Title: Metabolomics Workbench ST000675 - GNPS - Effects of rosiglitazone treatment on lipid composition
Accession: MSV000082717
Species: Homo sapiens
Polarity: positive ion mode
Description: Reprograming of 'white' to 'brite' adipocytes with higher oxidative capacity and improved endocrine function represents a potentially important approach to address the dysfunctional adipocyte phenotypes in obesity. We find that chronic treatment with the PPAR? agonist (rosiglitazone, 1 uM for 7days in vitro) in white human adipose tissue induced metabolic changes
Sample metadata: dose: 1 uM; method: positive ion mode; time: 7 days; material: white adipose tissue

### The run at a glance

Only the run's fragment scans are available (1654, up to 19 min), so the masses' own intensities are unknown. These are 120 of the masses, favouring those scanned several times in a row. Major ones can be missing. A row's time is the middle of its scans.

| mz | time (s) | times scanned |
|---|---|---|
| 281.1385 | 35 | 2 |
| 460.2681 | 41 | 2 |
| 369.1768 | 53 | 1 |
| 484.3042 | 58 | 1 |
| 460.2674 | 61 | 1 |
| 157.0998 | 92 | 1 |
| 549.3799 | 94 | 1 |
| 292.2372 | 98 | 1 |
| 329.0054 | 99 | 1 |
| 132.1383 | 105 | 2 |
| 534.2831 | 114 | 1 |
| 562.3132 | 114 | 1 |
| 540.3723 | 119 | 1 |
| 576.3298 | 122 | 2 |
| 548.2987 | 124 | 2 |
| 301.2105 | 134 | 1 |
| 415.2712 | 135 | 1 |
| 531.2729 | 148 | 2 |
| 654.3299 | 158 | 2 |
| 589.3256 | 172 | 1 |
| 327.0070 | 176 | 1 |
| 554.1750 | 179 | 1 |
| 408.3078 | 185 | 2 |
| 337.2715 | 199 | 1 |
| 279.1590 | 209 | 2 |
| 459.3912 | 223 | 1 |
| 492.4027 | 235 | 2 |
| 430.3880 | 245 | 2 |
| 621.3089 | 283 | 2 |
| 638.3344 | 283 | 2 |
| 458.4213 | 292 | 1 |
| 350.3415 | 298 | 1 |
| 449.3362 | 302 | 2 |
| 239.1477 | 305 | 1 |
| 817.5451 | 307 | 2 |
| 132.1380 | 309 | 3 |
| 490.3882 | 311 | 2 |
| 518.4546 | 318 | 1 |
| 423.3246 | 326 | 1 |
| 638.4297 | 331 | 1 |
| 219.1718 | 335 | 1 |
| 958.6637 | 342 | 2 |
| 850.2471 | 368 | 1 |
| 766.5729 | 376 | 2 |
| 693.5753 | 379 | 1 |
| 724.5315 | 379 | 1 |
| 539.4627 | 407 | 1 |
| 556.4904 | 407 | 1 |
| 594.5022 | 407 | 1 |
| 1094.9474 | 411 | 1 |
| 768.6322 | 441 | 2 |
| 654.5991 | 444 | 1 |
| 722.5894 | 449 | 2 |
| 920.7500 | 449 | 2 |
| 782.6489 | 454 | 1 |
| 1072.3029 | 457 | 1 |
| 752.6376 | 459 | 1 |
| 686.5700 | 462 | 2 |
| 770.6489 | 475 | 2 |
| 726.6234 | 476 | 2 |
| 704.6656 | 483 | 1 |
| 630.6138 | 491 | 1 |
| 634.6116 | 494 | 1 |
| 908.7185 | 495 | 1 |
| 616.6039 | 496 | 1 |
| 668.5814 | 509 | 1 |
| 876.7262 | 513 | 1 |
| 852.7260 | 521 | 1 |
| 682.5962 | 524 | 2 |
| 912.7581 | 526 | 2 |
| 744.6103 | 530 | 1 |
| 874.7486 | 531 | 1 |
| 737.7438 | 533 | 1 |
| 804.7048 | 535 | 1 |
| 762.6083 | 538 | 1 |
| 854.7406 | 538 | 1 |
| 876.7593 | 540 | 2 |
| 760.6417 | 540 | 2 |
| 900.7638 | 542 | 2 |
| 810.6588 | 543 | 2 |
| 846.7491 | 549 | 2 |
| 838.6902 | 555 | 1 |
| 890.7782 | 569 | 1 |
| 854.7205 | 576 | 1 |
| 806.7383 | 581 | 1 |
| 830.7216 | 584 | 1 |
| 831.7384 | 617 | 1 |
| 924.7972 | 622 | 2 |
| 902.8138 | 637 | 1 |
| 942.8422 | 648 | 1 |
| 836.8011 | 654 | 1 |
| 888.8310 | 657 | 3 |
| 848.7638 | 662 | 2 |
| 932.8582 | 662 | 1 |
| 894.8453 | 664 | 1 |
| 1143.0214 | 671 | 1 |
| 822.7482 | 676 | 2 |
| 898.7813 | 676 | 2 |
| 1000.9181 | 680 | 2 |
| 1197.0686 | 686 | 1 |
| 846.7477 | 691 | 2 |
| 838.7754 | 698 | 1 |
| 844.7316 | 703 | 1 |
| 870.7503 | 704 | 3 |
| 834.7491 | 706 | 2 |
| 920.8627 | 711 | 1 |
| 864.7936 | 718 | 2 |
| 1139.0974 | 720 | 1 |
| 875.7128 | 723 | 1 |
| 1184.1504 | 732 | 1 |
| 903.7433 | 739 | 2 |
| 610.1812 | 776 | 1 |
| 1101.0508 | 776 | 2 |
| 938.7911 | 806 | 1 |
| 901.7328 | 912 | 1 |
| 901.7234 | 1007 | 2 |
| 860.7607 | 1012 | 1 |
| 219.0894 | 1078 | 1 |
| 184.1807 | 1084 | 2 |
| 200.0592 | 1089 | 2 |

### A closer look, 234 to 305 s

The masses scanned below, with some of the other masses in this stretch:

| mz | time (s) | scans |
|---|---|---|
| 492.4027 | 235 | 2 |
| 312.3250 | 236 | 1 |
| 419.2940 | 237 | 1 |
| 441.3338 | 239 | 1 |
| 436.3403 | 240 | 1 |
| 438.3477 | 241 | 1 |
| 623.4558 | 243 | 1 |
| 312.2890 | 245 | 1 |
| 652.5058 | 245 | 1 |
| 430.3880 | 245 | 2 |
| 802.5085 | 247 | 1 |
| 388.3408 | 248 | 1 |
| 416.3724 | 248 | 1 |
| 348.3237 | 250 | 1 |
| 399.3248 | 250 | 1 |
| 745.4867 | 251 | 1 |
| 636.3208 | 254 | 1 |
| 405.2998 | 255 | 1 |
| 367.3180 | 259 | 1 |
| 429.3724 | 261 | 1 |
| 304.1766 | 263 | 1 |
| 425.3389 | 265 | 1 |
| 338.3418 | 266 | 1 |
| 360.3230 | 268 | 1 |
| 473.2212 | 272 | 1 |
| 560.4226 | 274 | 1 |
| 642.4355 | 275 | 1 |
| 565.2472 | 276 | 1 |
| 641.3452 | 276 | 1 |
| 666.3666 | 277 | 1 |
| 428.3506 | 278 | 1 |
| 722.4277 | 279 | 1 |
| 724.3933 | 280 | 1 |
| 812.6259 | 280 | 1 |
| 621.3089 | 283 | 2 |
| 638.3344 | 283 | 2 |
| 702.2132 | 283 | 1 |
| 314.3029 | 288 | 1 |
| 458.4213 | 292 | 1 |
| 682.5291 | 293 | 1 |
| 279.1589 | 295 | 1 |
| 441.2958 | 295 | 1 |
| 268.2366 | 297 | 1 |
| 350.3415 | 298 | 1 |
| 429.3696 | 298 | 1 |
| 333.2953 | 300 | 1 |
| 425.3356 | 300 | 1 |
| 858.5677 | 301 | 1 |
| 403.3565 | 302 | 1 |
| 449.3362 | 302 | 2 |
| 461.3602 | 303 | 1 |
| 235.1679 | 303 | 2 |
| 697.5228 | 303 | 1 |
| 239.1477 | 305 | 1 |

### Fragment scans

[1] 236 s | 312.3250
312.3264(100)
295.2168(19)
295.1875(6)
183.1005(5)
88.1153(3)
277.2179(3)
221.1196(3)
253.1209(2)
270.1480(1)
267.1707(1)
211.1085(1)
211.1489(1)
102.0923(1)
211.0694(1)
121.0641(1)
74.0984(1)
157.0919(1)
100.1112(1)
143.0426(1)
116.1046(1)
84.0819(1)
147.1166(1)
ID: Ion formula probably C20H42NO+. This spectrum alone may not be enough to confirm it.

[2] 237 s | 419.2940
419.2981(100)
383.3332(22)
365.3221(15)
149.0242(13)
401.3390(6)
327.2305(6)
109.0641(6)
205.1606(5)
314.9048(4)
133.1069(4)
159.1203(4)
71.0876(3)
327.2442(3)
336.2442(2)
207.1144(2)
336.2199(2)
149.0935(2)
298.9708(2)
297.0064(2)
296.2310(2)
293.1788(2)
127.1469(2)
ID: Not annotated.

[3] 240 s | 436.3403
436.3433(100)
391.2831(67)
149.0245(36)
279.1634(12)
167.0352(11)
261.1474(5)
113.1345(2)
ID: C26H46NO4+; most likely C26H42O4 as [M+NH4]+. No structure assigned. Confidence 0.94. Likely class: Benzene and substituted derivatives.
Fragment ions: m/z 436.3433 C26H46NO4+ precursor; m/z 391.2831 C24H39O4+ (loss of C2H7N); m/z 167.0352 C8H7O4+; m/z 149.0245 C8H5O3+

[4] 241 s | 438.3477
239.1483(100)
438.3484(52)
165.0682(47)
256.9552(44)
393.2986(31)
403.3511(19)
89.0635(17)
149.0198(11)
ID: Ion formula probably C26H46NO4+. What was isolated is the M+2 isotope of that ion.

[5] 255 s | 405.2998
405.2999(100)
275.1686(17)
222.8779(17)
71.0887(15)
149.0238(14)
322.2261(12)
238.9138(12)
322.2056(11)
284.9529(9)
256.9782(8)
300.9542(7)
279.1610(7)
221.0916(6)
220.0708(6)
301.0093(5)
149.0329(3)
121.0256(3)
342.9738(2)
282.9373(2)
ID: Ion formula C25H41O4+; adduct and structure open. This scan alone may not settle the call.

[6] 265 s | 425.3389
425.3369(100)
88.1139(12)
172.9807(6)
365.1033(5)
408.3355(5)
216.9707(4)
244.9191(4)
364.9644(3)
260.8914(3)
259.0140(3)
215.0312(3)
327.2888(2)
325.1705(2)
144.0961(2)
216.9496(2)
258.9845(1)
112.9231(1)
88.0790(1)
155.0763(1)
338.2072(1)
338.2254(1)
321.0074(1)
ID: Ion formula C27H46NaO2+; adduct and structure open. Another ion of the same compound would help confirm this.

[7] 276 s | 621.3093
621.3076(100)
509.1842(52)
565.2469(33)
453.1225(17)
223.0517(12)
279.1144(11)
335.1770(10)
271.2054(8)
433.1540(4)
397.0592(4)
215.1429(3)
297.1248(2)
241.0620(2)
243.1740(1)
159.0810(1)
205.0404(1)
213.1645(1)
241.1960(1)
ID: C33H51O7P2+; most likely C33H50O7P2 as [M+H]+. No structure assigned. Confidence 0.95. Likely class: Benzene and substituted derivatives.
Fragment ions: m/z 621.3076 C33H51O7P2+ precursor; m/z 565.2469 C29H43O7P2+ (loss of C4H8); m/z 509.1842 C25H35O7P2+ (loss of C8H16); m/z 453.1225 C21H27O7P2+ (loss of C12H24); m/z 433.1540 C19H31O7P2+ (loss of C14H20); m/z 397.0592 C17H19O7P2+; m/z 271.2054 C19H27O+; m/z 215.1429 C15H19O+

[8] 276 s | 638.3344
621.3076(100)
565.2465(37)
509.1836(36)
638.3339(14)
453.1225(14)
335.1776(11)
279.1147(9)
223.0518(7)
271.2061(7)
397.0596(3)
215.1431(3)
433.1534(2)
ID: Appears at about the same time as scan 7, and the two masses fit one molecule, C33H50O7P2, as [M+H]+ there and [M+NH4]+ here. The ion is then C33H54NO7P2+.
Chance of each structure for C33H50O7P2 [M+NH4]+: CC(C)(C)c1ccc(OP2OCC3(CO2)COP(=O)(Oc2ccc(C(C)(C)C)cc2C(C)(C)C)OC3)c(C(C)(C)C)c1 0.38; something else 0.62
Fragment ions: m/z 638.3339 C33H54NO7P2+ precursor; m/z 621.3076 C33H51O7P2+ (loss of NH3); m/z 565.2465 C29H43O7P2+ (loss of C4H11N); m/z 509.1836 C25H35O7P2+ (loss of C8H19N); m/z 453.1225 C21H27O7P2+ (loss of C12H27N); m/z 271.2061 C19H27O+

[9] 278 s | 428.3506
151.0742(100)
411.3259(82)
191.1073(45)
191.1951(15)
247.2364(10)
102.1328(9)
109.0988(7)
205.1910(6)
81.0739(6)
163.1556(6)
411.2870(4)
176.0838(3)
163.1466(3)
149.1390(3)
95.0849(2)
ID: Ion formula C28H46NO2+; adduct and structure open. Confidence 0.96.
Chance of each structure for C28H42O2 [M+NH4]+: gamma-Tocotrienol, CC(C)=CCCC(C)=CCCC(C)=CCCC1(C)CCc2cc(O)c(C)c(C)c2O1 0.10; beta-Tocotrienol, CC(C)=CCCC(C)=CCCC(C)=CCCC1(C)CCc2c(C)c(O)cc(C)c2O1 0.07; CC(C)=CCCC(C)=CCCC(C)=CCCC1(C)CCc2c(cc(C)c(O)c2C)O1 0.04; COc1cc(C)c2c(c1)CCC(C)(CCC=C(C)CCC=C(C)CCC=C(C)C)O2 0.04; something else 0.75
Fragment ions: m/z 411.3259 C28H43O2+ (loss of NH3); m/z 191.1073 C12H15O2+

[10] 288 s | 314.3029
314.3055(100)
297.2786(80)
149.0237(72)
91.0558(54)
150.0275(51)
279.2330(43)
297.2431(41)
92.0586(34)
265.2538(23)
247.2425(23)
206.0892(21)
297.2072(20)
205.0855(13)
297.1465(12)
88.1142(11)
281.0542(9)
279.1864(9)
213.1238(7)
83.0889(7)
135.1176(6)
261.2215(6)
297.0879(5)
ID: Ion formula C19H40NO2+; adduct and structure open.

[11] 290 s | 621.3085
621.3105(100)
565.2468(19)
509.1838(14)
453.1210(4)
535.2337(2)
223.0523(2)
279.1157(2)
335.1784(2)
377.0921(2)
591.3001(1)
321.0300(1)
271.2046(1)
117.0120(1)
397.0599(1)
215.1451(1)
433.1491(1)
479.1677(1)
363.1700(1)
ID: Ion formula probably C33H51O7P2+. Confidence 0.62.
Chance of each structure for C33H50O7P2 [M+H]+: CC(C)(C)c1ccc(OP2OCC3(CO2)COP(=O)(Oc2ccc(C(C)(C)C)cc2C(C)(C)C)OC3)c(C(C)(C)C)c1 0.39; something else 0.61
Fragment ions: m/z 621.3105 C33H51O7P2+ precursor; m/z 591.3001 C32H49O6P2+ (loss of CH2O); m/z 565.2468 C29H43O7P2+ (loss of C4H8); m/z 509.1838 C25H35O7P2+ (loss of C8H16); m/z 453.1210 C21H27O7P2+ (loss of C12H24); m/z 397.0599 C17H19O7P2+; m/z 377.0921 C15H23O7P2+; m/z 271.2046 C19H27O+; m/z 223.0523 C11H12O3P+

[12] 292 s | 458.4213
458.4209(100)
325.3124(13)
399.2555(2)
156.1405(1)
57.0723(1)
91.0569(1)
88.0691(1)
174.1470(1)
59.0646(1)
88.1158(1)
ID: Ion formula C27H56NO4+; adduct and structure open. Confidence 0.92. Likely class: Fatty Acyls. This scan alone may not settle the call.
Fragment ions: m/z 458.4209 C27H56NO4+ precursor; m/z 325.3124 C21H41O2+ (loss of C6H15NO2)

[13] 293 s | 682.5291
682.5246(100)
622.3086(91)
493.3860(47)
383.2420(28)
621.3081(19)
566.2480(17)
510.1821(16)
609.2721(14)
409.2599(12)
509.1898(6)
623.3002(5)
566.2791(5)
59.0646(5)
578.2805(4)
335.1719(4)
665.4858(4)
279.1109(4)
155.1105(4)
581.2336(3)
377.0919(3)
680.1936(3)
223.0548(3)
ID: Ion formula C39H72NO8+; adduct and structure open.

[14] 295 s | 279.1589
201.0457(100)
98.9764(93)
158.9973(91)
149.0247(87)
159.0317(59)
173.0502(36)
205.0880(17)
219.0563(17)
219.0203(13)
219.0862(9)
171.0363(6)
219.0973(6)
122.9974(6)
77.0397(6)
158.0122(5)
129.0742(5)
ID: Probably not a sample metabolite as such: calcium adduct ion, CaC10H27N2O4+. Confidence 0.73.

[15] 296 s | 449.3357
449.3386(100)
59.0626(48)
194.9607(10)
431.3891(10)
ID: Ion formula probably C29H46NaO2+. Another ion of the same compound would help confirm this.

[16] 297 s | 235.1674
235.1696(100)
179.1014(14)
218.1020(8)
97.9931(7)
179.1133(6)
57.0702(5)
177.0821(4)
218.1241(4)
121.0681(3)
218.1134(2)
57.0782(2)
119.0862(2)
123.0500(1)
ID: Ion formula probably C15H23O2+. This scan alone may not settle the call.

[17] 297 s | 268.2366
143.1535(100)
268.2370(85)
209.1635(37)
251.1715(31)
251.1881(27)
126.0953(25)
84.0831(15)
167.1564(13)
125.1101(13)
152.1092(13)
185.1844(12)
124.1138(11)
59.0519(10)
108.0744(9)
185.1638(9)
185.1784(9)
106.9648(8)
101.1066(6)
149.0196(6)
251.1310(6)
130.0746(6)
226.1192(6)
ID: Losses from the precursor: C3H9N to 209.1635. By mass alone: 143.1535 C8H19N2+, 101.1066 C5H13N2+.

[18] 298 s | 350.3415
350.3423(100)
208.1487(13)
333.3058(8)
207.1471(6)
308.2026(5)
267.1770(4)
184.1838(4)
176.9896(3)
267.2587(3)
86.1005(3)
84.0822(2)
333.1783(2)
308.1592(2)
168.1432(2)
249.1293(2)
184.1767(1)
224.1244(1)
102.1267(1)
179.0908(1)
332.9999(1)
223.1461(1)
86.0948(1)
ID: By mass alone: 102.1267 C6H16N+, 84.0822 C5H10N+.

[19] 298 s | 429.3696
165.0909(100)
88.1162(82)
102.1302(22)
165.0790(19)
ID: Ion formula probably C29H49O2+. This scan alone may not settle the call.

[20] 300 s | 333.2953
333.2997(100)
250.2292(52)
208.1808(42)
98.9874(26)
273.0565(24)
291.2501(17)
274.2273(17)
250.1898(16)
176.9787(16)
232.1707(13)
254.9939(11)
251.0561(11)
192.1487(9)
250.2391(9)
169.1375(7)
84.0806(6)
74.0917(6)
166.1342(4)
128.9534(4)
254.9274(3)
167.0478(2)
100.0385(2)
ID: Losses from the precursor: C3H6 to 291.2501. By mass alone: 84.0806 C5H10N+.

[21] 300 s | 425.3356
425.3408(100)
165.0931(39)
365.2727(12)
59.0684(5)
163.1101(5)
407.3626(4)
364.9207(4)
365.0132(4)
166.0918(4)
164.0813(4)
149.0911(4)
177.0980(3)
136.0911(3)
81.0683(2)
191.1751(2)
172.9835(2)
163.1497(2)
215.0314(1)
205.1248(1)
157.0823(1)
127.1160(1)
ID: Ion formula probably C29H45O2+. This scan alone may not settle the call.

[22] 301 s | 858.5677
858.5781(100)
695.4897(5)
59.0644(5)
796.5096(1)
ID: Ion formula probably C50H76N5O7+. Another ion of the same compound would help confirm this. Confidence 0.53.
Fragment ions: m/z 858.5781 C50H76N5O7+ precursor; m/z 796.5096 C47H66N5O6+

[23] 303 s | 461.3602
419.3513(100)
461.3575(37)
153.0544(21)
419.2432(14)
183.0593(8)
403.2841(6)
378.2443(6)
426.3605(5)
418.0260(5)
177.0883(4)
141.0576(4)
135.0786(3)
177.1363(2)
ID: Ion formula probably C29H49O4+. This scan alone may not settle the call. Confidence 0.69.
Chance of each structure for C29H48O4 [M+H]+: Lexacalcitol, C=C1C(=CC=C2CCCC3(C)C2CCC3C(C)OCCCC(O)(CC)CC)CC(O)CC1O 0.14; something else 0.86
Fragment ions: m/z 419.3513 C27H47O3+ (loss of C2H2O); m/z 403.2841 C25H39O4+ (loss of C4H10); m/z 153.0544 C8H9O3+

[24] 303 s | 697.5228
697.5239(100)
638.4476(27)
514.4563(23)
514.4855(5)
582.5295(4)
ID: Ion formula C37H75N2NaO6P+; adduct and structure open.

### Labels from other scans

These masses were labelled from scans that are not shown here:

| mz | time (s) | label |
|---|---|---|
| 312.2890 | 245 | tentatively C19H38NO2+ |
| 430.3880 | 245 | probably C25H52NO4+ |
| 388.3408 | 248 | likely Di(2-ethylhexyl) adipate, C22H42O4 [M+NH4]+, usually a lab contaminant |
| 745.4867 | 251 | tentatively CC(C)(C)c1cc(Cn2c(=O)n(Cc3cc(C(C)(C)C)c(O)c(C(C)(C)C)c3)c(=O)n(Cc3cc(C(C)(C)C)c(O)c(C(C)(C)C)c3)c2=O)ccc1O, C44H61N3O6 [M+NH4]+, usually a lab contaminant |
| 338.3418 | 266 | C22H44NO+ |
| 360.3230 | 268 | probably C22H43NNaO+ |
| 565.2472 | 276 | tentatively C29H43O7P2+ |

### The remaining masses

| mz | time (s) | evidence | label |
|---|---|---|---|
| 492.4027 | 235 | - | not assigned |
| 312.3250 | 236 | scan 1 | tentatively C20H42NO+ |
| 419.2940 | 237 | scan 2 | not assigned |
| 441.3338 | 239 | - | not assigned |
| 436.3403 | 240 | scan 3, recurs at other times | probably C26H42O4 [M+NH4]+ (perhaps background, or a peak's tail) |
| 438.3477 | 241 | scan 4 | perhaps an isotope peak of C26H46NO4+ |
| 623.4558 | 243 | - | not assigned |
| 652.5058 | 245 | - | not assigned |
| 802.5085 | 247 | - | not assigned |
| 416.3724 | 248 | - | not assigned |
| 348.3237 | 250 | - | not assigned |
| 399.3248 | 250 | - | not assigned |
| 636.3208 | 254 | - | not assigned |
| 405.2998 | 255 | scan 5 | probably C25H41O4+ |
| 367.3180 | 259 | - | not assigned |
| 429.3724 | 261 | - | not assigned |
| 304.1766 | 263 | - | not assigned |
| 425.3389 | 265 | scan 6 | probably C27H46NaO2+ |
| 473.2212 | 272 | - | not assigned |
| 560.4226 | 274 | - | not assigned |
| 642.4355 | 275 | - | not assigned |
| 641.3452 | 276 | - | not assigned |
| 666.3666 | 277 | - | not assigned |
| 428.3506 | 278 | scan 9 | C28H46NO2+ |
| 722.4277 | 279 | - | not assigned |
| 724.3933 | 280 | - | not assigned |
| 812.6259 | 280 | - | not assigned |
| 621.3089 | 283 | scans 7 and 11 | probably C33H50O7P2 [M+H]+ |
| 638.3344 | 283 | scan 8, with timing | probably [M+NH4]+ of the molecule that gives 621.3089 (C33H50O7P2) |
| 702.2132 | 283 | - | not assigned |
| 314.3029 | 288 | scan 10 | probably C19H40NO2+ |
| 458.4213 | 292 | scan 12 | probably C27H56NO4+ |
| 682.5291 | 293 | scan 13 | probably C39H72NO8+ |
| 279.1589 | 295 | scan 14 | probably a calcium adduct ion |
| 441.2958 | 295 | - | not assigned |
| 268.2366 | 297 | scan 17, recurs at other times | not assigned (perhaps background, or a peak's tail) |
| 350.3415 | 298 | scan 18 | not assigned |
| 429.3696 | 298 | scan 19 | tentatively C29H49O2+ |
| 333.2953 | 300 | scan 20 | not assigned |
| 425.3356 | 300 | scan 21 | tentatively C29H45O2+ |
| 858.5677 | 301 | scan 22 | tentatively C50H76N5O7+ |
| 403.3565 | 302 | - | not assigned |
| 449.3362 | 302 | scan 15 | tentatively C29H46NaO2+ |
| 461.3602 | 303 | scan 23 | tentatively C29H49O4+ |
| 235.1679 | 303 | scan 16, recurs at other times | tentatively C15H23O2+ (perhaps background, or a peak's tail) |
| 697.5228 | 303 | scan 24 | probably C37H75N2NaO6P+ |
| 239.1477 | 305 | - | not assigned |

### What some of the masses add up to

- At 283 s, 2 masses probably come from one molecule, C33H50O7P2: 621.3089 [M+H]+ and 638.3344 [M+NH4]+.